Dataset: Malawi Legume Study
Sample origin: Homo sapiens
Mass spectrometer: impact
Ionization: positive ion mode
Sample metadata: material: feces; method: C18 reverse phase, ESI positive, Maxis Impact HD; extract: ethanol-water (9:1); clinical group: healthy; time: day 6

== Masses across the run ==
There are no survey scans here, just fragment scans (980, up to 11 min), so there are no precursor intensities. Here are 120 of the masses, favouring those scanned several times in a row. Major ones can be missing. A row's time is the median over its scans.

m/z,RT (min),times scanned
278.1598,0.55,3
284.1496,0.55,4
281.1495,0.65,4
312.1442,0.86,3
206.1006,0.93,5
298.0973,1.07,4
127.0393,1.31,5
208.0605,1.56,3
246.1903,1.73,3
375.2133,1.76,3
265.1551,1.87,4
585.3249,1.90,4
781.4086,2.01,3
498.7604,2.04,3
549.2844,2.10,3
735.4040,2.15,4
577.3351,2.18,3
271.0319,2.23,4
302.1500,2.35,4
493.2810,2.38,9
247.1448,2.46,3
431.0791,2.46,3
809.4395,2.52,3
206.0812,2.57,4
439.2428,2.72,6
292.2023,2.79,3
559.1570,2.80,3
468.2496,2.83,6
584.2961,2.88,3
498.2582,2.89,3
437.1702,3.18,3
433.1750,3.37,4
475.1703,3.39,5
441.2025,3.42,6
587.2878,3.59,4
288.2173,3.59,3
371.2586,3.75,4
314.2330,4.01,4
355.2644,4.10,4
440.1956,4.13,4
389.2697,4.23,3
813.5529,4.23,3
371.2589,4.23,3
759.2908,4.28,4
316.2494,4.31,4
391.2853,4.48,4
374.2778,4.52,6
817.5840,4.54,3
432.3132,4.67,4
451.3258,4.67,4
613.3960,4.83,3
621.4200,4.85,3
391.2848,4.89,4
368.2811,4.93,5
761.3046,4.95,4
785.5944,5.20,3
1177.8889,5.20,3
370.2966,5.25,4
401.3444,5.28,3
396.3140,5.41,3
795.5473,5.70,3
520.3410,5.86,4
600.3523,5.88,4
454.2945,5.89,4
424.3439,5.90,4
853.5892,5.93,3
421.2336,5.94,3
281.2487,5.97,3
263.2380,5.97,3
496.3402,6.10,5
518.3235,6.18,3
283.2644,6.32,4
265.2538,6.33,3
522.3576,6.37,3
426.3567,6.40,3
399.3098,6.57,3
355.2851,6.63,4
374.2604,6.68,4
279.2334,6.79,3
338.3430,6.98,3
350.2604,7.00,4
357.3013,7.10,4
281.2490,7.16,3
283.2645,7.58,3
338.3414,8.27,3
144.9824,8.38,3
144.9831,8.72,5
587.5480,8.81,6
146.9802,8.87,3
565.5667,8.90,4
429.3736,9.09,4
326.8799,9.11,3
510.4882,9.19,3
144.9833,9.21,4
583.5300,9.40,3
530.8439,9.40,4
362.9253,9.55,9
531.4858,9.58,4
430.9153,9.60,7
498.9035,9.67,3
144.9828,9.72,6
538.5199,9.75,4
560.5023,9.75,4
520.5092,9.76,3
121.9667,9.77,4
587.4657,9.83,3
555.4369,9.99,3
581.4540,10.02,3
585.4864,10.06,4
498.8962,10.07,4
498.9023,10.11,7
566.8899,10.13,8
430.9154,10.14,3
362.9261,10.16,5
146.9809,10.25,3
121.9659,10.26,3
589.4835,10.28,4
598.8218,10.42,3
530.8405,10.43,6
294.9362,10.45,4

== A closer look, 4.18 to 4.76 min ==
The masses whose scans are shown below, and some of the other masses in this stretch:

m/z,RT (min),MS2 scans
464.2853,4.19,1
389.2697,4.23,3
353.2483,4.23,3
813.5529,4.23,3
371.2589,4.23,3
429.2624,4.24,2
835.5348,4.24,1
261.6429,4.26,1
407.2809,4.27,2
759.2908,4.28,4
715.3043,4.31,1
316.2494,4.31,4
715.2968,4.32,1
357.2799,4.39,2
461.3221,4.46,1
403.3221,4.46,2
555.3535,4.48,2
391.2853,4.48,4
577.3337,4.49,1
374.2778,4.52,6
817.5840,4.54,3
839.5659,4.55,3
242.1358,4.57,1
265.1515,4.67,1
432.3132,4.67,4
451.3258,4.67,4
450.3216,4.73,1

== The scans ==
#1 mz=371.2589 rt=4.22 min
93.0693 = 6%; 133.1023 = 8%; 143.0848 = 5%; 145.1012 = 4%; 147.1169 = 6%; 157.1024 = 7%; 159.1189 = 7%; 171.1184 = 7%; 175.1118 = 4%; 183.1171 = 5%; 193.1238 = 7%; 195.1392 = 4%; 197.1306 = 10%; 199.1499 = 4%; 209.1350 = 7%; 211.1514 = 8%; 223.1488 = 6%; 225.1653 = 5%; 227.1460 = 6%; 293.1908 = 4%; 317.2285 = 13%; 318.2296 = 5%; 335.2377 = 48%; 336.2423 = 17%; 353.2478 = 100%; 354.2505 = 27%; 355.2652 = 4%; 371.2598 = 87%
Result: The ion is C24H35O3+. Class: Steroids and steroid derivatives.
Assigned peaks: 93.0693 C7H9+; 133.1023 C10H13+; 143.0848 C11H11+; 145.1012 C11H13+; 147.1169 C11H15+; 157.1024 C12H13+; 171.1184 C13H15+; 175.1118 C12H15O+ (loss of C12H20O2); 183.1171 C14H15+ (loss of C10H20O3); 193.1238 C12H17O2+ (loss of C12H18O); 195.1392 C12H19O2+ (loss of C12H16O); 199.1499 C15H19+ (loss of C9H16O3); 223.1488 C17H19+ (loss of C7H16O3); 225.1653 C17H21+ (loss of C7H14O3); 293.1908 C21H25O+; 317.2285 C24H29+ (loss of 3 H2O); 335.2377 C24H31O+ (loss of 2 H2O); 353.2478 C24H33O2+ (loss of H2O); 371.2598 precursor

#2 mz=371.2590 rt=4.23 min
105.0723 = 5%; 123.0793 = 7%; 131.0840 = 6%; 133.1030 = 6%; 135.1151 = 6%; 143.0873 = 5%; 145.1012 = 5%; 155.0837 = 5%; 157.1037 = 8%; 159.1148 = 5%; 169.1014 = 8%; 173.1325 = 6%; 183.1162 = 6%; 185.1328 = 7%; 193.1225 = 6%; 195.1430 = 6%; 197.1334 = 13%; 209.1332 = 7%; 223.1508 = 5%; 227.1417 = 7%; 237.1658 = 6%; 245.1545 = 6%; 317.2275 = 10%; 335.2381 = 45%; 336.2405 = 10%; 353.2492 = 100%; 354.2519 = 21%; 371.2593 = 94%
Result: The ion is C24H35O3+.
Assigned peaks: 145.1012 C11H13+; 169.1014 C13H13+; 173.1325 C13H17+ (loss of C11H18O3); 183.1162 C14H15+ (loss of C10H20O3); 185.1328 C14H17+ (loss of C10H18O3); 193.1225 C12H17O2+ (loss of C12H18O); 197.1334 C15H17+ (loss of C9H18O3); 209.1332 C16H17+ (loss of C8H18O3); 237.1658 C18H21+ (loss of C6H14O3); 245.1545 C16H21O2+ (loss of C8H14O); 317.2275 C24H29+ (loss of 3 H2O); 335.2381 C24H31O+ (loss of 2 H2O); 353.2492 C24H33O2+ (loss of H2O); 371.2593 precursor

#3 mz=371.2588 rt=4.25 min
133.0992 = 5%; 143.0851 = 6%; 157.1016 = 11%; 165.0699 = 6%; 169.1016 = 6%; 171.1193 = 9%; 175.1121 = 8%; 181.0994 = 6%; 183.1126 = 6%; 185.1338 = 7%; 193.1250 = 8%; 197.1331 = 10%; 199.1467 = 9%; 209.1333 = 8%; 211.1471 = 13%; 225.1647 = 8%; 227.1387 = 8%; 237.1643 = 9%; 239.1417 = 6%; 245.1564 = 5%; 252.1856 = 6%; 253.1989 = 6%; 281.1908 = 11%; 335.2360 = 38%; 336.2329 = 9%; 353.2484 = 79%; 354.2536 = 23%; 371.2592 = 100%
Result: C24H35O3+; most likely C24H38O5 as [M+H-2H2O]+. No structure assigned.
Candidates, with the chance of each: 7-Ketodeoxycholic acid, CC(CCC(=O)O)C1CCC2C3C(=O)CC4CC(O)CCC4(C)C3CC(O)C12C as [M+H-2H2O]+, p=0.16; 3-Oxo-5beta-chola-7,9(11)-dien-24-oic Acid, CC(CCC(=O)O)C1CCC2C3=CCC4CC(=O)CCC4(C)C3=CCC21C as [M+H]+, p=0.03; something else, p=0.81
Assigned peaks: 143.0851 C11H11+; 157.1016 C12H13+; 165.0699 C13H9+; 169.1016 C13H13+; 175.1121 C12H15O+ (loss of C12H20O2); 185.1338 C14H17+ (loss of C10H18O3); 197.1331 C15H17+ (loss of C9H18O3); 209.1333 C16H17+ (loss of C8H18O3); 225.1647 C17H21+ (loss of C7H14O3); 237.1643 C18H21+ (loss of C6H14O3); 281.1908 C20H25O+ (loss of C4H10O2); 335.2360 C24H31O+ (loss of 2 H2O); 353.2484 C24H33O2+ (loss of H2O); 371.2592 precursor

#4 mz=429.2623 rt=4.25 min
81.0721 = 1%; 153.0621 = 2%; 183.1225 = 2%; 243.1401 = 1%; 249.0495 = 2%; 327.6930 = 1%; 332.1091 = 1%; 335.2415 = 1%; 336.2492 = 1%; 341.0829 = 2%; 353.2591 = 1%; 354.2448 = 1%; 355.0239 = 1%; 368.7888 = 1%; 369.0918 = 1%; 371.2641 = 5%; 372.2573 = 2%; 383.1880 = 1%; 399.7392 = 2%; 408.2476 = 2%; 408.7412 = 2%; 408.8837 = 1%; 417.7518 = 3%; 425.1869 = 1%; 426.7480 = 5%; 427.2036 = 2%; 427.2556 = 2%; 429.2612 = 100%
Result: Elutes with scan 3, and together they fit one molecule, C24H38O5, as [M+H-2H2O]+ there and [M+Na]+ here. That would make the ion C24H38NaO5+.

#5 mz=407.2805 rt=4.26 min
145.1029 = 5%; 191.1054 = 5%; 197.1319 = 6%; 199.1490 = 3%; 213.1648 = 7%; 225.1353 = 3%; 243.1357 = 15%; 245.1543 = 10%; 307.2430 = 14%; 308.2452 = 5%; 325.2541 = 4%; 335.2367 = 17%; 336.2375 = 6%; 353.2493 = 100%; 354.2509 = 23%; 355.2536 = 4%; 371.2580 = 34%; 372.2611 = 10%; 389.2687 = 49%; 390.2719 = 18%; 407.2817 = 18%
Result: Elutes with scan 3, and together they fit one molecule, C24H38O5, as [M+H-2H2O]+ there and [M+H]+ here. [M+H]+ of C24H38O5. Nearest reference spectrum 3-alpha-7-beta-12-keto, OC(=O)CCC(C)C1CCC2C3C(O)CC4CC(O)CCC4(C)C3CC(=O)C12C; the fit is partial, so an isomer is as likely. Alternative with the same formula: 7-Ketodeoxycholic acid (CC(CCC(=O)O)C1CCC2C3C(=O)CC4CC(O)CCC4(C)C3CC(O)C12C).
Assigned peaks: 197.1319 C15H17+; 199.1490 C15H19+; 213.1648 C16H21+ (loss of C8H18O5); 245.1543 C16H21O2+ (loss of C8H18O3); 307.2430 C23H31+; 325.2541 C23H33O+; 335.2367 C24H31O+; 353.2493 C24H33O2+ (loss of 3 H2O); 371.2580 C24H35O3+ (loss of 2 H2O); 389.2687 C24H37O4+ (loss of H2O); 407.2817 precursor

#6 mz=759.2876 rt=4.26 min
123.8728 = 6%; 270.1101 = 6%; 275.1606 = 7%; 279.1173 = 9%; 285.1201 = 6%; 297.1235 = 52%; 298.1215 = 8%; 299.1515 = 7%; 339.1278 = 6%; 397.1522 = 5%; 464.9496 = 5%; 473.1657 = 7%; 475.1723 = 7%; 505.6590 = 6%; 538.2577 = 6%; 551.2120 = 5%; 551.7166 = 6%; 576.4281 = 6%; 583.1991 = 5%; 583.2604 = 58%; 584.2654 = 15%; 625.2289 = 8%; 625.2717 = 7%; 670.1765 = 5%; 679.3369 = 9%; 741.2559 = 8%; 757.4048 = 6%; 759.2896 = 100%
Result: C39H43N4O12+; most likely C39H42N4O12 as [M+H]+. No structure assigned. A better scan would help confirm this.
Assigned peaks: 270.1101 C11H16N3O5+; 275.1606 C12H23N2O5+; 279.1173 C22H15+; 297.1235 C17H17N2O3+; 475.1723 C23H27N2O9+; 583.1991 C34H31O9+ (loss of C5H12N4O3); 741.2559 C39H39N3O12+•; 759.2896 precursor

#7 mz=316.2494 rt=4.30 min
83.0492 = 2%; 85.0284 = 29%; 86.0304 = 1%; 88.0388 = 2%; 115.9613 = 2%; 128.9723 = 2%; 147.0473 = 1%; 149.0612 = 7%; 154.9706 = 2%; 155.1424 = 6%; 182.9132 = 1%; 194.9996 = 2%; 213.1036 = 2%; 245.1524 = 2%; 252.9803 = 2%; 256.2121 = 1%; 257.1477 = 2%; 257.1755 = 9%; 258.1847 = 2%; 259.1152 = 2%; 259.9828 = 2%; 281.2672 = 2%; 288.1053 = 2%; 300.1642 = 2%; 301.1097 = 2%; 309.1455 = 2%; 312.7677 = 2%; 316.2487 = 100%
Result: The ion is C17H34NO4+.
Assigned peaks: 83.0492 C5H7O+; 85.0284 C4H5O2+; 88.0388 C3H6NO2+; 149.0612 C9H9O2+; 155.1424 C10H19O+ (loss of C7H15NO3); 257.1755 C14H25O4+ (loss of C3H9N); 316.2487 precursor

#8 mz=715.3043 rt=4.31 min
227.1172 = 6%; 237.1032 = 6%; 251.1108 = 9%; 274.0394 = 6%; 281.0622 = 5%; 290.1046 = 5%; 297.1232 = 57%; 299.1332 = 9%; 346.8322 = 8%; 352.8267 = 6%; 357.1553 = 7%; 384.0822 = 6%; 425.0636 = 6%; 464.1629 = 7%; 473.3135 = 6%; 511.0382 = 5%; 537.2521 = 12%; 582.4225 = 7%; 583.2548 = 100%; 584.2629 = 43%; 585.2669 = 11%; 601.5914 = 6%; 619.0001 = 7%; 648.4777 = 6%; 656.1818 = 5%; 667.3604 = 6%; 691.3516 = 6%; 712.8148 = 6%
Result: C38H43N4O10+; most likely C38H42N4O10 as [M+H]+. No structure assigned. A better scan would help confirm this.
Assigned peaks: 227.1172 C14H15N2O+; 237.1032 C15H13N2O+; 290.1046 C15H16NO5+; 297.1232 C17H17N2O3+; 464.1629 C28H22N3O4+

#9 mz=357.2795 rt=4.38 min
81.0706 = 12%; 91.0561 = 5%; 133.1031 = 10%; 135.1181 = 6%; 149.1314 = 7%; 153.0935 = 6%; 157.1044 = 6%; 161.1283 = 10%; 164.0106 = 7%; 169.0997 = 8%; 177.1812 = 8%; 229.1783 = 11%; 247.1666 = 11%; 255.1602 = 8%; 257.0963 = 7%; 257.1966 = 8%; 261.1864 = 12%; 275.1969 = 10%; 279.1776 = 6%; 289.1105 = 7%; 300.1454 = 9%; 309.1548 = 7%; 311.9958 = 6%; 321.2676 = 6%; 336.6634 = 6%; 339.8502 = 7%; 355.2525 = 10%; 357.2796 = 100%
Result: Ion formula probably C24H37O2+.

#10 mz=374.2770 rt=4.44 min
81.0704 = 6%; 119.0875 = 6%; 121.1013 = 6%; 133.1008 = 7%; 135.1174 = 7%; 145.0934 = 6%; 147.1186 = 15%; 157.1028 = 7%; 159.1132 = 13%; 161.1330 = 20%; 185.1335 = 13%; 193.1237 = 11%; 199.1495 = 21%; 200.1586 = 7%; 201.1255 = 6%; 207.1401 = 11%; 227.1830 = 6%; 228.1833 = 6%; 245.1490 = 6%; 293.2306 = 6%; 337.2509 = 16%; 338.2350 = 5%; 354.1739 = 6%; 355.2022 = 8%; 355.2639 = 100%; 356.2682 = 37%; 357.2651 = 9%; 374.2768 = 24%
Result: Low-mass fragments fit 161.1330 C12H17+, 135.1174 C10H15+, 121.1013 C9H13+, 81.0704 C6H9+. No confident formula. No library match.

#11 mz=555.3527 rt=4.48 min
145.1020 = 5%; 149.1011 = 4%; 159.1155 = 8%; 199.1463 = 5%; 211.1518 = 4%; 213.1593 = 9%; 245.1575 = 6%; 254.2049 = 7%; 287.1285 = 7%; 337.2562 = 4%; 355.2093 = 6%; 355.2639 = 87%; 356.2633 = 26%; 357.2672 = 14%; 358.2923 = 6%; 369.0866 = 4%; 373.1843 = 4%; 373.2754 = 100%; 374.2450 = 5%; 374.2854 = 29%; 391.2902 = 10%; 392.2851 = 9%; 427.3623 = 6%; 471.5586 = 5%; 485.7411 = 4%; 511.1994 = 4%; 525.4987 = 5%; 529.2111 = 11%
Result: Ion formula probably C30H51O9+. A better scan would help confirm this. Much of the strong signal is not assigned to this ion.

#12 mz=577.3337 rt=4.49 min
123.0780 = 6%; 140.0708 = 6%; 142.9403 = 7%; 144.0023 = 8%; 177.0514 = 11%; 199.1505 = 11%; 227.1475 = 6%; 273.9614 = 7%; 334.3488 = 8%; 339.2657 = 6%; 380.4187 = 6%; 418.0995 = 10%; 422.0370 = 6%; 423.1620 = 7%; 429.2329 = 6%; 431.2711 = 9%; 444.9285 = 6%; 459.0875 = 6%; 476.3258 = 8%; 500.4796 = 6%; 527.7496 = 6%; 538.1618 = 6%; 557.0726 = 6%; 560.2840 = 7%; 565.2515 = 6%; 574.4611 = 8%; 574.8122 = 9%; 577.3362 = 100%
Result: Ion formula probably C30H50NaO9+. Another ion of the same compound would help confirm this.

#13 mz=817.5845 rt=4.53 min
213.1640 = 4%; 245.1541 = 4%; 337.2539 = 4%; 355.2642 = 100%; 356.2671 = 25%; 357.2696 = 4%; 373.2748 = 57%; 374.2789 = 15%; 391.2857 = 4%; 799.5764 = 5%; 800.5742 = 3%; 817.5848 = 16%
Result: The ion is C48H81O10+.
Assigned peaks: 245.1541 C16H21O2+; 355.2642 C24H35O2+; 373.2748 C24H37O3+; 799.5764 C48H79O9+ (loss of H2O); 817.5848 precursor

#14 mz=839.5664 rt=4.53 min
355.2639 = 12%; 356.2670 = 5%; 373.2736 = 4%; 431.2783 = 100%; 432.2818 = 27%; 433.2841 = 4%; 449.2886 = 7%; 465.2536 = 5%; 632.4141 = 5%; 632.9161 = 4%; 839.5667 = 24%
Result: The ion is C48H80NaO10+.

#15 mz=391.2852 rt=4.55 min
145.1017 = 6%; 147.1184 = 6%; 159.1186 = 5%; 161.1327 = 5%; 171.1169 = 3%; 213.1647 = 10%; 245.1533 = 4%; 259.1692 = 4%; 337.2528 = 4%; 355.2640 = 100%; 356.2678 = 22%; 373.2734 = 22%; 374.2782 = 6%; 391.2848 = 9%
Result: Neutral formula C24H40O5 ([M+H-H2O]+); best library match cholic acid, SMILES C1C(O)CCC2(C)C1CC(O)C1C2CC(O)C2(C)C(C(C)CCC(=O)O)CCC12. Could also be CC(CCC(=O)O)C1CCC2(O)C3C(O)CC4CC(O)CCC4(C)C3CCC12C.
Assigned peaks: 145.1017 C11H13+; 161.1327 C12H17+; 171.1169 C13H15+; 213.1647 C16H21+ (loss of C8H18O4); 245.1533 C16H21O2+ (loss of C8H18O2); 259.1692 C17H23O2+ (loss of C7H16O2); 337.2528 C24H33O+ (loss of 3 H2O); 355.2640 C24H35O2+ (loss of 2 H2O); 373.2734 C24H37O3+ (loss of H2O); 391.2848 precursor

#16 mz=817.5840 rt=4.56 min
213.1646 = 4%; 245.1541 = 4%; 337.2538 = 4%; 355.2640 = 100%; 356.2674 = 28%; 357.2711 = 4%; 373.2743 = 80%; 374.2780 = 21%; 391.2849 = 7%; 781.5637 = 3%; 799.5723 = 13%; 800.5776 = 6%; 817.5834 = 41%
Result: Elutes with scan 15, and the two masses fit one molecule, C24H40O5, as [M+H-H2O]+ there and [2M+H]+ here. The ion is then C48H81O10+.
Assigned peaks: 337.2538 C24H33O+; 355.2640 C24H35O2+; 373.2743 C24H37O3+; 391.2849 C24H39O4+; 799.5723 C48H79O9+ (loss of H2O); 817.5834 precursor

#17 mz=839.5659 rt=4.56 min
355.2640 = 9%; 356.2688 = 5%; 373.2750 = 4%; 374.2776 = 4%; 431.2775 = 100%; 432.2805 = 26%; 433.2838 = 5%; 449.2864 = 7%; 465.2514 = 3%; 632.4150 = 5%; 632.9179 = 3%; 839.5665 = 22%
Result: Elutes with scan 15, and together they fit one molecule, C24H40O5, as [M+H-H2O]+ there and [2M+Na]+ here. The ion is then C48H80NaO10+.

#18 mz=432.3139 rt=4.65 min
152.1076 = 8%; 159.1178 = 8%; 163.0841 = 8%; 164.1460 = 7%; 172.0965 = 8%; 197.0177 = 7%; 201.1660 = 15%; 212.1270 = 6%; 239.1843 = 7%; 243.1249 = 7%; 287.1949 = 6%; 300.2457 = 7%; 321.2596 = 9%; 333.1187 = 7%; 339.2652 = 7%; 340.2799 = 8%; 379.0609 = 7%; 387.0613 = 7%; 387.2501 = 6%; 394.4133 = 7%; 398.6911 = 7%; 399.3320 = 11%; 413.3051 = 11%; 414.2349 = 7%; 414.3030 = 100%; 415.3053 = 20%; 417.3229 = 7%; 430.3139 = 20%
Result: The ion is C26H42NO4+.
Assigned peaks: 152.1076 C9H14NO+; 159.1178 C12H15+; 172.0965 C8H14NO3+; 321.2596 C24H33+; 414.3030 C26H40NO3+ (loss of H2O)

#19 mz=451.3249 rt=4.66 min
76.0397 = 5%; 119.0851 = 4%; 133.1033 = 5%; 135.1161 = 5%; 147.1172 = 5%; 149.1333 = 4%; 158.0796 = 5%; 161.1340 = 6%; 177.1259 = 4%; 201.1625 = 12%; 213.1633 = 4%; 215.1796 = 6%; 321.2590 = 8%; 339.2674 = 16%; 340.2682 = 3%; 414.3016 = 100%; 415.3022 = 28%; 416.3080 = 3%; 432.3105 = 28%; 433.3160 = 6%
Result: Glycoursodeoxycholic acid, CC(CCC(=O)NCC(=O)O)C1CCC2C3C(O)CC4CC(O)CCC4(C)C3CCC12C or a close isomer (C26H43NO5, [M+H]+). Class: Steroids and steroid derivatives. What was isolated is the M+1 isotope of that ion.

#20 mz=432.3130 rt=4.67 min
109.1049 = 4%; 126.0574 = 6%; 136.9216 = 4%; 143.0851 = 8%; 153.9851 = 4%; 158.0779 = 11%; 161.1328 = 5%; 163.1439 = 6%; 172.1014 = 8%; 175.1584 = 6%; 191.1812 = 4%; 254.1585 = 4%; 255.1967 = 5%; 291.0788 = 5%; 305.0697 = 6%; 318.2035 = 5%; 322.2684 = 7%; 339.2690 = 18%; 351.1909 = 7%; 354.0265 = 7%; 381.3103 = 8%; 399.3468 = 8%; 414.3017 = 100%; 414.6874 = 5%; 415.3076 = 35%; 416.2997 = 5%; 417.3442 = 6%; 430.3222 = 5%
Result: The ion is C26H42NO4+.
Assigned peaks: 143.0851 C11H11+; 161.1328 C12H17+; 191.1812 C14H23+; 255.1967 C15H27O3+ (loss of C11H15NO); 339.2690 C24H35O+ (loss of C2H7NO3); 414.3017 C26H40NO3+ (loss of H2O)

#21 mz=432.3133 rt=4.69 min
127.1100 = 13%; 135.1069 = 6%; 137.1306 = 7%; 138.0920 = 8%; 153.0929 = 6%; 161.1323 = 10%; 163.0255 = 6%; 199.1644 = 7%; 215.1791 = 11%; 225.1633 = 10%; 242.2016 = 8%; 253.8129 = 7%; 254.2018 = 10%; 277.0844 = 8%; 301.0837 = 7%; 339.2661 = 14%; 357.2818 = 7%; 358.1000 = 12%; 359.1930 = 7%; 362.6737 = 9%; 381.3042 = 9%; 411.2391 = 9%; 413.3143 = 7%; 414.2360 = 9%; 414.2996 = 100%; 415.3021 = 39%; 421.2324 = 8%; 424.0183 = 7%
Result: The ion is C26H42NO4+.
Assigned peaks: 138.0920 C8H12NO+; 161.1323 C12H17+; 215.1791 C16H23+; 225.1633 C17H21+; 254.2018 C19H26+•; 357.2818 C24H37O2+ (loss of C2H5NO2); 414.2996 C26H40NO3+ (loss of H2O)

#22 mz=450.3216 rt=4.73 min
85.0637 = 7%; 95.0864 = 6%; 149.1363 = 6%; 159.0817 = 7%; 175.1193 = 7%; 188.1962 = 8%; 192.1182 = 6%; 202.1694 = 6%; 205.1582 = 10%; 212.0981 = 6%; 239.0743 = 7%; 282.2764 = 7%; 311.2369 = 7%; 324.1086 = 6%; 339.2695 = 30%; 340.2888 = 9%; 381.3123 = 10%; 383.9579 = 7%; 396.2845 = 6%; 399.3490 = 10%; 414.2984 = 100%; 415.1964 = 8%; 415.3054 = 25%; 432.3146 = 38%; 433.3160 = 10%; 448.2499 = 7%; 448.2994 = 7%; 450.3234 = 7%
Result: [M+H]+ of C26H43NO5; a weak lead is glycodeoxycholic acid, CC(CCC(=O)NCC(=O)O)C1CCC2C3CCC4CC(O)CCC4(C)C3CC(O)C12C or something close to it.
Candidates for C26H43NO5 [M+H]+, with the chance of each: glycodeoxycholic acid, CC(CCC(=O)NCC(=O)O)C1CCC2C3CCC4CC(O)CCC4(C)C3CC(O)C12C, p=0.38; Glycohyodeoxycholic acid, CC(CCC(=O)NCC(=O)O)C1CCC2C3CC(O)C4CC(O)CCC4(C)C3CCC12C, p=0.09; something else, p=0.53
Assigned peaks: 95.0864 C7H11+; 159.0817 C11H11O+; 205.1582 C14H21O+; 339.2695 C24H35O+; 414.2984 C26H40NO3+ (loss of 2 H2O); 432.3146 C26H42NO4+ (loss of H2O); 450.3234 precursor

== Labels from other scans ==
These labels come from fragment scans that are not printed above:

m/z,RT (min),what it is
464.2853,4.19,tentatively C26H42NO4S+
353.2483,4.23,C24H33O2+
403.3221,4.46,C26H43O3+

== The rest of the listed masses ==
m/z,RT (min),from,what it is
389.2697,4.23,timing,probably [M+H-H2O]+ of the molecule that gives 407.2809 (tentatively 3-alpha-7-beta-12-keto or an isomer)
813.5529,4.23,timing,probably [2M+H]+ of the molecule that gives 407.2809 (tentatively 3-alpha-7-beta-12-keto or an isomer)
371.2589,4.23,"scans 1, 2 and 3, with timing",probably [M+H-2H2O]+ of the molecule that gives 407.2809 (tentatively 3-alpha-7-beta-12-keto or an isomer)
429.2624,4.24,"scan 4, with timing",probably [M+Na]+ of the molecule that gives 407.2809 (tentatively 3-alpha-7-beta-12-keto or an isomer)
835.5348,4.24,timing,probably [2M+Na]+ of the molecule that gives 407.2809 (tentatively 3-alpha-7-beta-12-keto or an isomer)
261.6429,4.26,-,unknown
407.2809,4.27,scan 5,"tentatively 3-alpha-7-beta-12-keto or an isomer, C24H38O5 [M+H]+"
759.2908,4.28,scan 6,probably C39H42N4O12 [M+H]+
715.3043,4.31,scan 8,probably C38H42N4O10 [M+H]+
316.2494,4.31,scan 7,C17H34NO4+
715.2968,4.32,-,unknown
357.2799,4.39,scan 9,tentatively C24H37O2+
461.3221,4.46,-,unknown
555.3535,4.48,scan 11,tentatively C30H51O9+ (the spectrum may be mixed)
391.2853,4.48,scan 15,"putatively cholic acid or an isomer, C24H40O5 [M+H-H2O]+"
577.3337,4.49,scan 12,tentatively C30H50NaO9+
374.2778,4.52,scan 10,unknown
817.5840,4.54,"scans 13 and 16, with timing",probably [2M+H]+ of the molecule that gives 391.2853 (putatively cholic acid or an isomer)
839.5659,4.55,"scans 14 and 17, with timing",probably [2M+Na]+ of the molecule that gives 391.2853 (putatively cholic acid or an isomer)
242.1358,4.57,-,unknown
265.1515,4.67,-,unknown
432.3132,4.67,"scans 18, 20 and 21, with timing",probably [M+H-H2O]+ of the molecule that gives 450.3216 (tentatively glycodeoxycholic acid or an isomer)
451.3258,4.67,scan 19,perhaps an isotope peak of C26H44NO5+
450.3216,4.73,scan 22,"tentatively glycodeoxycholic acid or an isomer, C26H43NO5 [M+H]+"

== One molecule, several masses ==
- At 4.27 min, 6 masses probably come from one molecule, tentatively 3-alpha-7-beta-12-keto or an isomer (C24H38O5): 407.2809 [M+H]+, 429.2624 [M+Na]+, 389.2697 [M+H-H2O]+, 371.2589 [M+H-2H2O]+, 813.5529 [2M+H]+ and 835.5348 [2M+Na]+.
- At 4.48 min, 3 masses probably come from one molecule, putatively cholic acid or an isomer (C24H40O5): 391.2853 [M+H-H2O]+, 817.5840 [2M+H]+ and 839.5659 [2M+Na]+.
- At 4.73 min, 2 masses probably come from one molecule, tentatively glycodeoxycholic acid or an isomer (C26H43NO5): 450.3216 [M+H]+ and 432.3132 [M+H-H2O]+.